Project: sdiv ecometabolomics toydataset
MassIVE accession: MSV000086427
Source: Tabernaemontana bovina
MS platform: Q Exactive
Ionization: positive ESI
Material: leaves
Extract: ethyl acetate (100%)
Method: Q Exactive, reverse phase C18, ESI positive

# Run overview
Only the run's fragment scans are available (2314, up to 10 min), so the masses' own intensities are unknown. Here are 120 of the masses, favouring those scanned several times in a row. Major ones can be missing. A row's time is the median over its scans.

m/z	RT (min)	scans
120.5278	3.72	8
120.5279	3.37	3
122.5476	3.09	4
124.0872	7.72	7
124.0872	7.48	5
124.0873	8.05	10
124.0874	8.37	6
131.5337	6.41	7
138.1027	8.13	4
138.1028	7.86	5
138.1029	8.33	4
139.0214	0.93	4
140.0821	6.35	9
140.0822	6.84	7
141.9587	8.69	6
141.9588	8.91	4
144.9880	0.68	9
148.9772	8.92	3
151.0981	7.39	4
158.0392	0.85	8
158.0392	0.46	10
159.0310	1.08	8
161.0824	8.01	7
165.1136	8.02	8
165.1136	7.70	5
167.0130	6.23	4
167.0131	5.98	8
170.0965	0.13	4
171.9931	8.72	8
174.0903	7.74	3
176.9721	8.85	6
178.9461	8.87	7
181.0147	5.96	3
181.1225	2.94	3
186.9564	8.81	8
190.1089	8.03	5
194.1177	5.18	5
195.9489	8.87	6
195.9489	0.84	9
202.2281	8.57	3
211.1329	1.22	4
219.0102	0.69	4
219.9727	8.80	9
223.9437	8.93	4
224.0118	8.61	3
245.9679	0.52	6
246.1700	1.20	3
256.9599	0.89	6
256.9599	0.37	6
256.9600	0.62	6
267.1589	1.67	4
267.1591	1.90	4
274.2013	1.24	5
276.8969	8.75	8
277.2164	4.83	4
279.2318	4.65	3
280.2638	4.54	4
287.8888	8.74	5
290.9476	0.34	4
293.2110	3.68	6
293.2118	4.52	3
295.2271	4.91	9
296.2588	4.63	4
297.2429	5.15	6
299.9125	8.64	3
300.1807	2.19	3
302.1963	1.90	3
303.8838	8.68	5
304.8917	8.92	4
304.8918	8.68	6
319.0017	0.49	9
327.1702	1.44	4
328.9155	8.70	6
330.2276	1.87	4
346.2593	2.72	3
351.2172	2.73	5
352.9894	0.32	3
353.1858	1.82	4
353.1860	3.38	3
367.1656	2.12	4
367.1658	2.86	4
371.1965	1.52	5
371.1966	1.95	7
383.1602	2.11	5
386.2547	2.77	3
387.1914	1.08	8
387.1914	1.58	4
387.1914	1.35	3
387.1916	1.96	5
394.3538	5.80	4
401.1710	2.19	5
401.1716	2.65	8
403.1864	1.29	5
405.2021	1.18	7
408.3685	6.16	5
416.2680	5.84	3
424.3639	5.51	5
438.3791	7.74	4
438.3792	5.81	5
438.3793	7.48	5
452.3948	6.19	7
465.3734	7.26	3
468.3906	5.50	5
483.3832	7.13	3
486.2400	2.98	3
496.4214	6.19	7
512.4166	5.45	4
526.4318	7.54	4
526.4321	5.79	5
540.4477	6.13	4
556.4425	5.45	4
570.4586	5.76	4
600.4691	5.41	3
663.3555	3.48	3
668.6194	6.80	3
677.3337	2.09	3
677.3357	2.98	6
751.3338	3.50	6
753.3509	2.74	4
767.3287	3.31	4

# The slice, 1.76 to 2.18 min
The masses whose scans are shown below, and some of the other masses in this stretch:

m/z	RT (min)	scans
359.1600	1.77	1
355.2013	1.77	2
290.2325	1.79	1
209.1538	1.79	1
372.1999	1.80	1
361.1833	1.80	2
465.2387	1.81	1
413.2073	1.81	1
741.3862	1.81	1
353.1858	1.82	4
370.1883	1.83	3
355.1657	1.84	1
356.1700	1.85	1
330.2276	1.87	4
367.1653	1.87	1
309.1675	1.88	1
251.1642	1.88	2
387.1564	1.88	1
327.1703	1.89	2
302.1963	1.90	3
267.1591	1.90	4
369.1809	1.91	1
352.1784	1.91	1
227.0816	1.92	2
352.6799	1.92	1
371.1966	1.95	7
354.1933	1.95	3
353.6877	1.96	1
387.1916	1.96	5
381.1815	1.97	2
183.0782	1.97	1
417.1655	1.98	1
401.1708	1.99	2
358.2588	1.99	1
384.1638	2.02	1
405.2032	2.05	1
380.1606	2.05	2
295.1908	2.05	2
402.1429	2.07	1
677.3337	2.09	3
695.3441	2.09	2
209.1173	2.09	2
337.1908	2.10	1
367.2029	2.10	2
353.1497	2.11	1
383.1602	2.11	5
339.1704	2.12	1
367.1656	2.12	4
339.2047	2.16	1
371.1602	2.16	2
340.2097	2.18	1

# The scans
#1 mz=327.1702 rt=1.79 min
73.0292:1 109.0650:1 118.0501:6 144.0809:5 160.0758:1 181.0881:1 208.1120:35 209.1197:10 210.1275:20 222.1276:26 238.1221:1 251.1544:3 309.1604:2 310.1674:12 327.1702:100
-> Likely formula C19H22N2O3 ([M+H]+, ion C19H23N2O3+). (p = 0.78).
Candidates for C19H22N2O3 [M+H]+, with the chance of each:
- O=C(O)COC1CC2CCCN3CCc4c(n1c1ccccc41)C23, p=0.05
- COC(=O)C1CC2CCC[N+]3([O-])CCc4c(n1c1ccccc41)C23 (in silico), p=0.05
- none of these, p=0.90

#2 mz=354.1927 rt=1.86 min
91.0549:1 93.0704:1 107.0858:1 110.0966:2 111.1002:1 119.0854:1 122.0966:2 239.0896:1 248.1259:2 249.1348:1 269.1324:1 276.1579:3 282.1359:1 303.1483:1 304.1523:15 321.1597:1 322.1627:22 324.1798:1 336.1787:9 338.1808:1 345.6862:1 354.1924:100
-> Tentative composition C19H24N5O2+.

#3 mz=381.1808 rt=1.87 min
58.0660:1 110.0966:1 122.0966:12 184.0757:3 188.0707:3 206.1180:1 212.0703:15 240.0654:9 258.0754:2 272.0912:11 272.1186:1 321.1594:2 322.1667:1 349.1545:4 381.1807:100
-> Level 3: related to the [M+H-H2O]+ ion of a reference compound, COC(=O)C12CC3CC(C(C)O)C1N(CCc1c2[nH]c2ccccc12)C3, with +CO2 (+43.9898 Da). That gives C22H25N2O4+. Suggests a carboxyl group added. The scaffold is a hypothesis.

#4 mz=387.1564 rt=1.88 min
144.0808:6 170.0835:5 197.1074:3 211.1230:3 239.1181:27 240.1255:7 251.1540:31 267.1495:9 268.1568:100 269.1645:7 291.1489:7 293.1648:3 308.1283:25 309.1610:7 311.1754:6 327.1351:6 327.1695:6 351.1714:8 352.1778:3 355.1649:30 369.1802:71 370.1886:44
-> Tentative composition C20H23N2O6+. This scan alone may not settle the call. (p = 0.73)

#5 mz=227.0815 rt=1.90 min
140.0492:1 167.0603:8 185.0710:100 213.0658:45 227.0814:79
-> Losses from the precursor: C2H2O to 185.0710. Tentatively methyl 9H-pyrido[3,4-b]indole-3-carboxylate, COC(=O)c1cc2c(cn1)[nH]c1ccccc12 (C13H10N2O2, [M+H]+). (p = 0.63).
Candidates for C13H10N2O2 [M+H]+, with the chance of each:
- methyl 9H-pyrido[3,4-b]indole-3-carboxylate, COC(=O)c1cc2c(cn1)[nH]c1ccccc12, p=0.63
- COC(=O)c1nccc2c1[nH]c1ccccc12, p=0.12
- none of these, p=0.25

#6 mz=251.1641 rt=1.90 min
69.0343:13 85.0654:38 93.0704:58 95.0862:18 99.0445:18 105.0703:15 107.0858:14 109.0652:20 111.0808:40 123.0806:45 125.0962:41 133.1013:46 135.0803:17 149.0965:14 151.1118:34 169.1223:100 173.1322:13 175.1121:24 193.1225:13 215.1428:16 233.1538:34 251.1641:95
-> Composition C15H23O3+; not identified further. (p = 1.00)

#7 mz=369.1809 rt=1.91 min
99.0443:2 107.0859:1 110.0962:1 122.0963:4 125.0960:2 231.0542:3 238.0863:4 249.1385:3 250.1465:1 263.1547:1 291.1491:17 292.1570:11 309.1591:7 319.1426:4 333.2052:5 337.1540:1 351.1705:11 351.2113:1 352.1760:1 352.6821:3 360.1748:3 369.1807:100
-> Likely formula C21H24N2O4 ([M+H]+, ion C21H25N2O4+). (p = 0.92)

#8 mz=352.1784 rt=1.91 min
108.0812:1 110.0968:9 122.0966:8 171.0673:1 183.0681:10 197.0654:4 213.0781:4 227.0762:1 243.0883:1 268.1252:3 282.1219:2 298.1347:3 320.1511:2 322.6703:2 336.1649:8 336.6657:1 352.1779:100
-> Low-mass fragments fit 122.0966 C8H12N+, 110.0968 C7H12N+, 108.0812 C7H10N+.

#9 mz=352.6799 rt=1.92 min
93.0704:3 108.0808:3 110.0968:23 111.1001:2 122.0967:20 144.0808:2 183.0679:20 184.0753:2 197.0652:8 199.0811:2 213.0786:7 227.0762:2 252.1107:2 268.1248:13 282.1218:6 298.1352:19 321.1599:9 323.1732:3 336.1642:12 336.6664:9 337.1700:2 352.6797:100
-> Low-mass fragments fit 144.0808 C10H10N+, 122.0967 C8H12N+, 110.0968 C7H12N+, 108.0808 C7H10N+, 93.0704 C7H9+.

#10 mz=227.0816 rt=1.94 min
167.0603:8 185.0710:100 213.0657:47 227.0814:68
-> Losses from the precursor: C2H2O to 185.0710. Tentatively methyl 9H-pyrido[3,4-b]indole-3-carboxylate, COC(=O)c1cc2c(cn1)[nH]c1ccccc12 (C13H10N2O2, [M+H]+). (p = 0.63).
Candidates for C13H10N2O2 [M+H]+, with the chance of each:
- methyl 9H-pyrido[3,4-b]indole-3-carboxylate, COC(=O)c1cc2c(cn1)[nH]c1ccccc12, p=0.63
- COC(=O)c1nccc2c1[nH]c1ccccc12, p=0.12
- none of these, p=0.25

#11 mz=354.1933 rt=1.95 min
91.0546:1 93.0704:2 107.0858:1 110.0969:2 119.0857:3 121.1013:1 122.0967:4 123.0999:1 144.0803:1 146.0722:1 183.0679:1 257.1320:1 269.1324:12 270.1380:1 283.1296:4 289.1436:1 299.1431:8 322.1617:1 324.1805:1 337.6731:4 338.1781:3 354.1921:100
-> Low-mass fragments fit 122.0967 C8H12N+, 119.0857 C9H11+, 110.0969 C7H12N+, 93.0704 C7H9+, 91.0546 C7H7+.

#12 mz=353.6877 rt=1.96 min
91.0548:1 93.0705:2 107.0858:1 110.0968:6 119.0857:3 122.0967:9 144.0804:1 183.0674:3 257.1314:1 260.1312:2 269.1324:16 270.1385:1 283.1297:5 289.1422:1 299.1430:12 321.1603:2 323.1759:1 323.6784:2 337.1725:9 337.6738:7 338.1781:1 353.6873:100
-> Losses from the precursor: CH2O to 323.6784. Low-mass fragments fit 144.0804 C10H10N+, 122.0967 C8H12N+, 119.0857 C9H11+, 110.0968 C7H12N+, 93.0705 C7H9+.

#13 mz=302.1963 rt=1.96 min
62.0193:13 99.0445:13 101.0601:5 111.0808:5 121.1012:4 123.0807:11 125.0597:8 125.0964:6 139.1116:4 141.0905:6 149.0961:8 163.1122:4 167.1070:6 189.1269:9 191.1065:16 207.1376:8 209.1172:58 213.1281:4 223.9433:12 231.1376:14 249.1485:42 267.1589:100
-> Composition C15H28NO5+; not identified further. (p = 1.00)

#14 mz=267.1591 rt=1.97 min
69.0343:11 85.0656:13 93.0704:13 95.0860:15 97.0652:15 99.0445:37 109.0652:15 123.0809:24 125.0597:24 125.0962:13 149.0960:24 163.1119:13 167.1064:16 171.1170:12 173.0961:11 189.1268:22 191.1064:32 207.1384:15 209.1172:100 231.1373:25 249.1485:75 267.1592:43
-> Composition C15H23O4+; not identified further. (p = 1.00)

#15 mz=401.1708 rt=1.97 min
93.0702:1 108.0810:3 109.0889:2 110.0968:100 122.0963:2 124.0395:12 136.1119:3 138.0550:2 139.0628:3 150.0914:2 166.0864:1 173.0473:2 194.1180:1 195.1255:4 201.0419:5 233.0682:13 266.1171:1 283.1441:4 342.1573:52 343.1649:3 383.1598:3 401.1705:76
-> Tentative composition C21H25N2O6+. (p = 0.72)

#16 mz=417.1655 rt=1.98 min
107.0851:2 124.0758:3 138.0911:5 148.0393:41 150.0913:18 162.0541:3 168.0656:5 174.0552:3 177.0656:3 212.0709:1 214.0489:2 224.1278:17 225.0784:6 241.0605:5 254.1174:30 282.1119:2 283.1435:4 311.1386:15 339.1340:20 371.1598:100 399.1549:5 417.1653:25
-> Composition C21H25N2O7+; not identified further. (p = 0.90)

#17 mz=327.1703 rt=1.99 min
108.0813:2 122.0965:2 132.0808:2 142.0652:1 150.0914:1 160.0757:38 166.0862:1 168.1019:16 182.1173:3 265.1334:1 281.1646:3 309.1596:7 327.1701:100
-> Likely formula C19H22N2O3 ([M+H]+, ion C19H23N2O3+). (p = 0.93).
Candidates for C19H22N2O3 [M+H]+, with the chance of each:
- CCC12CC(CC(=O)O1)C1N(CCC13C(=O)Nc1ccccc13)C2, p=0.14
- C=CC1CN2CCC3(C(=O)Nc4ccccc43)C2CC1CC(=O)O (in silico), p=0.05
- CCC12CC(=O)C3=Nc4ccccc4C3(O)CCN(CC3OC31)C2, p=0.04
- none of these, p=0.77

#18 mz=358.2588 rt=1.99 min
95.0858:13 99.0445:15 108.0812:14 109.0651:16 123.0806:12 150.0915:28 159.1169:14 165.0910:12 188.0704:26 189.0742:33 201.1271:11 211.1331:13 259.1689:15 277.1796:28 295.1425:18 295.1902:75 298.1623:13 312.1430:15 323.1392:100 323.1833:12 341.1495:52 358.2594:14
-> Tentative composition C19H36NO5+. (p = 0.54)

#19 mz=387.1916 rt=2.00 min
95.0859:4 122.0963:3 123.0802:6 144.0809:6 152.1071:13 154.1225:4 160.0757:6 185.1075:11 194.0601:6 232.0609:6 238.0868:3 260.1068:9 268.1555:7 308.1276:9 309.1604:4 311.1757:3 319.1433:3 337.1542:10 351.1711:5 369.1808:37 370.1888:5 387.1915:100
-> Composition C21H27N2O5+; not identified further. (p = 0.99)

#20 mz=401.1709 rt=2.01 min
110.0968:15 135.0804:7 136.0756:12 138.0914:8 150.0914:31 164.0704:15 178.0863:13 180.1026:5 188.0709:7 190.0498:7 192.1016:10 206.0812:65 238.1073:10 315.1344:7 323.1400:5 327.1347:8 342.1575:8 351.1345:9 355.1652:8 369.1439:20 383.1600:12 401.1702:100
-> Composition C21H25N2O6+; not identified further. (p = 0.99)

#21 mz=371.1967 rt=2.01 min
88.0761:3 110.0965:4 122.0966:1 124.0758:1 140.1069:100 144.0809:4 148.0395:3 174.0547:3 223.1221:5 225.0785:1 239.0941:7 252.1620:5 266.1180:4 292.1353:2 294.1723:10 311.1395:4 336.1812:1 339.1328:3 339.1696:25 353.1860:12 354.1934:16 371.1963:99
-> Likely formula C21H26N2O4 ([M+H]+, ion C21H27N2O4+). (p = 0.96)

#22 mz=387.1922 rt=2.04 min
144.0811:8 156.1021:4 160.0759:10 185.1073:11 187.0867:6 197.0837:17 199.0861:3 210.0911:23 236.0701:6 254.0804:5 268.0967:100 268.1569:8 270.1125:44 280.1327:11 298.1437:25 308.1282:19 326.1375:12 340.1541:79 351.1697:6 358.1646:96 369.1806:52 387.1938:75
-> Likely formula C21H26N2O5 ([M+H]+, ion C21H27N2O5+). (p = 0.92)

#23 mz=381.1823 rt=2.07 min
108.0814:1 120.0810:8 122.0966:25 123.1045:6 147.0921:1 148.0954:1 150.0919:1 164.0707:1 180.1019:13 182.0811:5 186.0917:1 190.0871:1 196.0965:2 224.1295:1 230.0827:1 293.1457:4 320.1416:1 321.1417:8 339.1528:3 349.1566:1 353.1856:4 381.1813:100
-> Low-mass fragments fit 122.0966 C8H12N+, 120.0810 C8H10N+. Possible markers: 120.0810 (phenylalanine immonium).

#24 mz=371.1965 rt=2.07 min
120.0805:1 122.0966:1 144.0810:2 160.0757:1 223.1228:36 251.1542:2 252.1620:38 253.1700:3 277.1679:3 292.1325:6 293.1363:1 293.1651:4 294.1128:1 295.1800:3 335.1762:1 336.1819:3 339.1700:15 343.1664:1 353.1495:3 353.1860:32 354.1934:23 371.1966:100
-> Likely formula C21H26N2O4 ([M+H]+, ion C21H27N2O4+). (p = 0.99).
Candidates for C21H26N2O4 [M+H]+, with the chance of each:
- Vincamine N-oxide, CCC12CCC[N+]3([O-])CCc4c(n(c5ccccc45)C(O)(C(=O)OC)C1)C23, p=0.18
- CCC12CCC[N+]3([O-])CCC4(C(=Nc5ccccc54)C(O)(C(=O)OC)C1)C23, p=0.12
- none of these, p=0.70

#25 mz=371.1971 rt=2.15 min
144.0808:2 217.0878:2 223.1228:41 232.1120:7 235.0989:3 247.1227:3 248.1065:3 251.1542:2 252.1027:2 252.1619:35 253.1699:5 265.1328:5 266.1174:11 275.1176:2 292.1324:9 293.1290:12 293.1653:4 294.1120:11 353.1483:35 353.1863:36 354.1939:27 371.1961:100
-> Likely formula C21H26N2O4 ([M+H]+, ion C21H27N2O4+). (p = 0.97).
Candidates for C21H26N2O4 [M+H]+, with the chance of each:
- Vincamine N-oxide, CCC12CCC[N+]3([O-])CCc4c(n(c5ccccc45)C(O)(C(=O)OC)C1)C23, p=0.18
- CCC12CCC[N+]3([O-])CCC4(C(=Nc5ccccc54)C(O)(C(=O)OC)C1)C23, p=0.12
- none of these, p=0.70

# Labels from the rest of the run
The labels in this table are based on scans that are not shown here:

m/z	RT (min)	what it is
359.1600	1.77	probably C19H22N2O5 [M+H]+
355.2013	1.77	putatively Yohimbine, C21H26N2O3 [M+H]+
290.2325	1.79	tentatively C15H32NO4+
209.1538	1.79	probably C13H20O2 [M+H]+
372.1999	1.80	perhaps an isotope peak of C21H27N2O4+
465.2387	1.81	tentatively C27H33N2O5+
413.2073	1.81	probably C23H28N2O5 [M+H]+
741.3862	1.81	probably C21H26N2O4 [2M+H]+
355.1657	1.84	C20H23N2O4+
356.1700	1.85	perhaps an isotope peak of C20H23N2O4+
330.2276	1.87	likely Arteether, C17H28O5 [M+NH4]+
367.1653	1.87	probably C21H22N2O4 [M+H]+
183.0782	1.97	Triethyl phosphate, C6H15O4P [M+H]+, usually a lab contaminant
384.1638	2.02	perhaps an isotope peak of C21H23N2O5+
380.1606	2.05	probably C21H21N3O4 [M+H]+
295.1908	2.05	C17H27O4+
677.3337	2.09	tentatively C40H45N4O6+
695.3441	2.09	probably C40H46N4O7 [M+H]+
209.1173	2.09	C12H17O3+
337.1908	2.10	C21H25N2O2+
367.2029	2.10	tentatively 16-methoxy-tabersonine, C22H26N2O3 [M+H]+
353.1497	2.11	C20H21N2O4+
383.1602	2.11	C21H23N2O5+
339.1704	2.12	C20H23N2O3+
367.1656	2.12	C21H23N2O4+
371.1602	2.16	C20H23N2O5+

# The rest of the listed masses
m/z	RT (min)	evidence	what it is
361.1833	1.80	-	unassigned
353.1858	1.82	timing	probably [M+H-H2O]+ of the molecule that gives 741.3862 (C21H26N2O4)
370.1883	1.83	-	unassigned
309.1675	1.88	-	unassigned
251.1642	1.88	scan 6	C15H23O3+
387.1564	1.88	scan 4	tentatively C20H23N2O6+
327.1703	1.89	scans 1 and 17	probably C19H22N2O3 [M+H]+
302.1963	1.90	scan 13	C15H28NO5+
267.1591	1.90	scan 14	C15H23O4+
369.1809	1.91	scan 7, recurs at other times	probably C21H24N2O4 [M+H]+ (perhaps background, or a peak's tail)
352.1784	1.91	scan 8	unassigned
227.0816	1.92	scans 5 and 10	tentatively methyl 9H-pyrido[3,4-b]indole-3-carboxylate, C13H10N2O2 [M+H]+
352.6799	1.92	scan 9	unassigned
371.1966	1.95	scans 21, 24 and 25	probably C21H26N2O4 [M+H]+
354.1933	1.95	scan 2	tentatively C19H24N5O2+
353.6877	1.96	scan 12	unassigned
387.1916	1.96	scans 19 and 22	probably C21H26N2O5 [M+H]+
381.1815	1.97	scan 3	C22H25N2O4+
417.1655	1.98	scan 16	C21H25N2O7+
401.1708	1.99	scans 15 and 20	tentatively C21H25N2O6+
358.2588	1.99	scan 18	tentatively C19H36NO5+
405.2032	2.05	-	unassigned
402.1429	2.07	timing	probably [M+Na]+ of the molecule that gives 380.1606 (C21H21N3O4)
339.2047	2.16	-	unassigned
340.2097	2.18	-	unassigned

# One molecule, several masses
- At 1.81 min, 2 masses probably come from one molecule, C21H26N2O4: 741.3862 [2M+H]+ and 353.1858 [M+H-H2O]+.
- At 2.05 min, 2 masses probably come from one molecule, C21H21N3O4: 380.1606 [M+H]+ and 402.1429 [M+Na]+.